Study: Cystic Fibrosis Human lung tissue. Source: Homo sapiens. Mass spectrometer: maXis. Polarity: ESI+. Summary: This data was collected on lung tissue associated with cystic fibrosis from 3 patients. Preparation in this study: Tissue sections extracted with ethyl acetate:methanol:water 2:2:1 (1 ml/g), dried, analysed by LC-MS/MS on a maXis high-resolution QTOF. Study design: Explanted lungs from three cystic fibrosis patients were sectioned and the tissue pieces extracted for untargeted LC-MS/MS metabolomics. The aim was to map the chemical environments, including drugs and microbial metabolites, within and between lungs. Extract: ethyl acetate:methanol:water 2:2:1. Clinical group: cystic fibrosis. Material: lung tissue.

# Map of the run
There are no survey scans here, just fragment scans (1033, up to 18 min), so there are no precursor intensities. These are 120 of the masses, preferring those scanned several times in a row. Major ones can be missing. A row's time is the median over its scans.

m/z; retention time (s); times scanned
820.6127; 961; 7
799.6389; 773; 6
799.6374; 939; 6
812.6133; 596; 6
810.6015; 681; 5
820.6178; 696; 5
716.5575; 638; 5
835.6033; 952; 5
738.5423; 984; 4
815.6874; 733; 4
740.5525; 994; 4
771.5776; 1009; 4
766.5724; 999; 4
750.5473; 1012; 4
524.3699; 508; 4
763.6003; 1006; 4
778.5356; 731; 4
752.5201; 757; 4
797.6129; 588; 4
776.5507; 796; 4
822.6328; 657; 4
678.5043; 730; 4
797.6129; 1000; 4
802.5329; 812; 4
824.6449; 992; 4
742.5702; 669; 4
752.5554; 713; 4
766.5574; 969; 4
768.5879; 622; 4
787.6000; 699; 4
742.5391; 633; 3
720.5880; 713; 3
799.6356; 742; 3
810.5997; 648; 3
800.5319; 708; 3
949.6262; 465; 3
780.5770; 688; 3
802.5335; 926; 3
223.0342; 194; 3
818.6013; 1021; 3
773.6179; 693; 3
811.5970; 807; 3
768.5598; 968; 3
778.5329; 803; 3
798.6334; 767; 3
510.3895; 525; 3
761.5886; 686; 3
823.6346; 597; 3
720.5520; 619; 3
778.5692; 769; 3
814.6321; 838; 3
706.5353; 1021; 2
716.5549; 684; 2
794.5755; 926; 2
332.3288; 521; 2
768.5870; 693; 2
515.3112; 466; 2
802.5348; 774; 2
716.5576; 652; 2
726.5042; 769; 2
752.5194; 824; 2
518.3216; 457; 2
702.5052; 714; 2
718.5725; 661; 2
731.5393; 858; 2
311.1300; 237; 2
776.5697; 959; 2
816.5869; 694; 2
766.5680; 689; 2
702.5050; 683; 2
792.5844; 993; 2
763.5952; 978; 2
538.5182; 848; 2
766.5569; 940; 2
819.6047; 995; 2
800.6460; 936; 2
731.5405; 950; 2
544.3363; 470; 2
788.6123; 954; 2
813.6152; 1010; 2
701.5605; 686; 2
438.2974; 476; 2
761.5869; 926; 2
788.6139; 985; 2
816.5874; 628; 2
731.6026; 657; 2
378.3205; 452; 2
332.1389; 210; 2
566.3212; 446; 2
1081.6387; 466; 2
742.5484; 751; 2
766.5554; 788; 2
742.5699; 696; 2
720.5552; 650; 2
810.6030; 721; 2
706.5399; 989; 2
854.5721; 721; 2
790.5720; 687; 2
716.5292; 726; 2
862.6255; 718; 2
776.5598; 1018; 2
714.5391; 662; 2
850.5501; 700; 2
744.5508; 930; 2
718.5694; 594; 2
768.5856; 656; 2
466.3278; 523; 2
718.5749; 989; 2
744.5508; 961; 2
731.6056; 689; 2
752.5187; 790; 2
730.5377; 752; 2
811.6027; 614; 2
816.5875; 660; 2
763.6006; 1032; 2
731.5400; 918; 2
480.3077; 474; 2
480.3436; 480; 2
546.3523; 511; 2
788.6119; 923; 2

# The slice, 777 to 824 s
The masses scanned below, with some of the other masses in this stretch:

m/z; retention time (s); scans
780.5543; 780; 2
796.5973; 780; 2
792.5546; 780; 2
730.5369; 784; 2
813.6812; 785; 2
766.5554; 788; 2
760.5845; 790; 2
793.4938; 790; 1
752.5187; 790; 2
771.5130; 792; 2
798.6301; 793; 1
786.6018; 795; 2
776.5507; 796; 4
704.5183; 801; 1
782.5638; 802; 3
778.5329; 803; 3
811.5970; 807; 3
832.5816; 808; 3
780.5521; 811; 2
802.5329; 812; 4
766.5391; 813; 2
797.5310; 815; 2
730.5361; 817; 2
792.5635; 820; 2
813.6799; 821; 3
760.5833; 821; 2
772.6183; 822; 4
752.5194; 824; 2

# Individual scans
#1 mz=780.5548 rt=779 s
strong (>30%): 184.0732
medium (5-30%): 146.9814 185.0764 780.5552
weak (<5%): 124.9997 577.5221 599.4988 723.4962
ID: Likely formula C44H78NO8P ([M+H]+, ion C44H79NO8P+). Likely class: Glycerophospholipids.

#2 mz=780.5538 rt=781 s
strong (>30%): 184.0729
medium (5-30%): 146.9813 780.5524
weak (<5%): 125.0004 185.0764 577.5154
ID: Likely formula C44H78NO8P ([M+H]+, ion C44H79NO8P+). Likely class: Glycerophospholipids.

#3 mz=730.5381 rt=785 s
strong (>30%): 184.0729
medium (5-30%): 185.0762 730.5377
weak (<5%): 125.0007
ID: Likely formula C40H76NO8P ([M+H]+, ion C40H77NO8P+).

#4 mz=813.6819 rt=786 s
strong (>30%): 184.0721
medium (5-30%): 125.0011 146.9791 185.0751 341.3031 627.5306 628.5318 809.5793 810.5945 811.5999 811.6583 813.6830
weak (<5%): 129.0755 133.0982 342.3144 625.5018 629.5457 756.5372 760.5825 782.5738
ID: Likely formula C47H93N2O6P ([M+H]+, ion C47H94N2O6P+). Likely class: Sphingolipids.
Fragment ions:
m/z 813.6830 precursor
m/z 341.3031 C21H41O3+

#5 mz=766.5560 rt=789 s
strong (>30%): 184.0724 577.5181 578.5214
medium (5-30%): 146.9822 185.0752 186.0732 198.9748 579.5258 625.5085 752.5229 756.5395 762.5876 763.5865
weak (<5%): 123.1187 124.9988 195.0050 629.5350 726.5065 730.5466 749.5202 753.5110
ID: Ion formula C40H81NO10P+; adduct and structure open. Likely class: Glycerophospholipids.
Fragment ions:
m/z 625.5085 C37H69O7+
m/z 577.5181 C37H69O4+
m/z 195.0050 C5H8O6P+

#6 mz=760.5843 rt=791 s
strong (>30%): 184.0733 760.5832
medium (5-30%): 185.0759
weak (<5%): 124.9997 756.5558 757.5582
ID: PC 34:1, C42H82NO8P, [M+H]+; phosphatidylcholine by its class-specific fragments.

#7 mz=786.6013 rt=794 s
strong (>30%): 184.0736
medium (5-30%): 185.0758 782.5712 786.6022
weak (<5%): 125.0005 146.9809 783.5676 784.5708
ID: Ion formula C44H85NO8P+; adduct and structure open. Likely class: Glycerophospholipids.

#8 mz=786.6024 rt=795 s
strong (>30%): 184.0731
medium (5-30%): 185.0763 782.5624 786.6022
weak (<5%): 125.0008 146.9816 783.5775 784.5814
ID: Ion formula C44H85NO8P+; adduct and structure open. Likely class: Glycerophospholipids.

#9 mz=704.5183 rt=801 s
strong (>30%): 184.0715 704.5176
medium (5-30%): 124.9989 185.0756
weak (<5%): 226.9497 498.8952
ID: Lipid: PC 30:1 (C38H74NO8P, [M+H]+).

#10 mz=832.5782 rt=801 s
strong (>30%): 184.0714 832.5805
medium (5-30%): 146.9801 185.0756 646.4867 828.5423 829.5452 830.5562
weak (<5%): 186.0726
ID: Likely formula C48H82NO8P ([M+H]+, ion C48H83NO8P+). Likely class: Glycerophospholipids.

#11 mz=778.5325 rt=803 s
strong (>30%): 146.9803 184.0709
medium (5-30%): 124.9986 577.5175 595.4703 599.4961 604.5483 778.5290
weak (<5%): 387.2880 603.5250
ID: Ion formula C44H77NO8P+; adduct and structure open. Likely class: Glycerophospholipids.
Fragment ions:
m/z 778.5290 precursor
m/z 577.5175 C37H69O4+
m/z 387.2880 C25H39O3+

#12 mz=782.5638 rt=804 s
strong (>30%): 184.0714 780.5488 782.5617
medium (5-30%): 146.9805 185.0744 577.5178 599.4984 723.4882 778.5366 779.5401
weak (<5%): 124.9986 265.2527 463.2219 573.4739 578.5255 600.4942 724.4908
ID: C42H82NO8P, [M+Na]+: PC 34:1 or an isomer (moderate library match). Belongs to phosphatidylcholine.

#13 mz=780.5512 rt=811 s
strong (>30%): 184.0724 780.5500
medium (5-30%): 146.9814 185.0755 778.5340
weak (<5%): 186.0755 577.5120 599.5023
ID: Likely formula C44H78NO8P ([M+H]+, ion C44H79NO8P+). Likely class: Glycerophospholipids.

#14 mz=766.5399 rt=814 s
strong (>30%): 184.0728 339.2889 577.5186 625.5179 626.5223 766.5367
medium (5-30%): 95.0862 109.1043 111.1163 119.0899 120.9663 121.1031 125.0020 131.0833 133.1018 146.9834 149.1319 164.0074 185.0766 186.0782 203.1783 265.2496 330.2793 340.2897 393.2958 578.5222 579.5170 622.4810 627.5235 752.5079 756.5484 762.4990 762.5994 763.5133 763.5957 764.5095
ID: Ion formula C43H77NO8P+; adduct and structure open. Likely class: Glycerophospholipids.
Fragment ions:
m/z 766.5367 precursor
m/z 626.5223 C37H73NO4P+
m/z 625.5179 C41H69O4+
m/z 579.5170 C40H67O2+
m/z 577.5186 C37H69O4+
m/z 393.2958 C24H41O4+
m/z 339.2889 C21H39O3+
m/z 330.2793 C22H36NO+
m/z 265.2496 C18H33O+
m/z 203.1783 C15H23+
m/z 149.1319 C11H17+
m/z 133.1018 C10H13+
m/z 111.1163 C8H15+
m/z 95.0862 C7H11+

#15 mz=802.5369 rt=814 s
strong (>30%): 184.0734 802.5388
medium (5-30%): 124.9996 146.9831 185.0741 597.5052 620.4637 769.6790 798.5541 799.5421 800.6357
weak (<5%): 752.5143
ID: Ion formula C44H78NNaO8P+; adduct and structure open. Likely class: Glycerophospholipids. Another ion of the same compound would help confirm this.

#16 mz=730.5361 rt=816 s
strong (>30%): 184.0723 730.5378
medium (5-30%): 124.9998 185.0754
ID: Ion formula C40H77NO8P+; adduct and structure open.

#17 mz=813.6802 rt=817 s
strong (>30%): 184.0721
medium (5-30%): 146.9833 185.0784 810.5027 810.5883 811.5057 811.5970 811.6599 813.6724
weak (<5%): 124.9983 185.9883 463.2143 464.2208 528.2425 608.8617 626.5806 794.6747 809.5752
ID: Likely formula C47H93N2O6P ([M+H]+, ion C47H94N2O6P+). Likely class: Sphingolipids.

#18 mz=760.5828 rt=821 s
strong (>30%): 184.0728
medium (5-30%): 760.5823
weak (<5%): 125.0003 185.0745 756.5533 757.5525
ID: PC 34:1, C42H82NO8P, [M+H]+; phosphatidylcholine by its class-specific fragments.

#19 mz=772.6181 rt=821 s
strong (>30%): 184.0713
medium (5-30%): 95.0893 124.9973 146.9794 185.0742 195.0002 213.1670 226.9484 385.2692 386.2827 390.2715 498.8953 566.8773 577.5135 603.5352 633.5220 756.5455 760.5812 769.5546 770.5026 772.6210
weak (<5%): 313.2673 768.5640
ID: Likely formula C44H86NO7P ([M+H]+, ion C44H87NO7P+).
Fragment ions:
m/z 772.6210 precursor
m/z 633.5220 C36H74O6P+
m/z 603.5352 C39H71O4+

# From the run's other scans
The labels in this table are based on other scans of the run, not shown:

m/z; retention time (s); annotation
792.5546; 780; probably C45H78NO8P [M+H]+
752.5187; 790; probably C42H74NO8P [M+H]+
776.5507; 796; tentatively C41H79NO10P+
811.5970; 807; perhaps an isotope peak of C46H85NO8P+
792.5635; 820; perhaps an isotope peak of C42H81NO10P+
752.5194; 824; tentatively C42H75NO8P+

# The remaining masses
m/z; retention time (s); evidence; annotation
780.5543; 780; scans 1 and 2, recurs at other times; probably C44H78NO8P [M+H]+ (perhaps background, or a peak's tail)
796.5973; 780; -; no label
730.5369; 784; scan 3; probably C40H76NO8P [M+H]+
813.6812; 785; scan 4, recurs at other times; probably C47H93N2O6P [M+H]+ (perhaps background, or a peak's tail)
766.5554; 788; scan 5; C40H81NO10P+
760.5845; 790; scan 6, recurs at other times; PC 34:1, C42H82NO8P [M+H]+ (perhaps background, or a peak's tail)
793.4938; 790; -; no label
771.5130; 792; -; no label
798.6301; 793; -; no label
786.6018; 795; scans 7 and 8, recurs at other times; C44H85NO8P+ (perhaps background, or a peak's tail)
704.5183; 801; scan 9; PC 30:1, C38H74NO8P [M+H]+
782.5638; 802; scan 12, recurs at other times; tentatively PC 34:1 or an isomer, C42H82NO8P [M+Na]+ (perhaps background, or a peak's tail)
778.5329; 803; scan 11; C44H77NO8P+
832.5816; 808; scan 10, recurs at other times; probably C48H82NO8P [M+H]+ (perhaps background, or a peak's tail)
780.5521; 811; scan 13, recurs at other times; probably C44H78NO8P [M+H]+ (perhaps background, or a peak's tail)
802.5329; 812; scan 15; probably C44H78NNaO8P+
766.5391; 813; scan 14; C43H77NO8P+
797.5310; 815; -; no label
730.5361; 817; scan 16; C40H77NO8P+
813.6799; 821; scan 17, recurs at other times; probably C47H93N2O6P [M+H]+ (perhaps background, or a peak's tail)
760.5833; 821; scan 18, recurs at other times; PC 34:1, C42H82NO8P [M+H]+ (perhaps background, or a peak's tail)
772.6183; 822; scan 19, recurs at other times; probably C44H86NO7P [M+H]+ (perhaps background, or a peak's tail)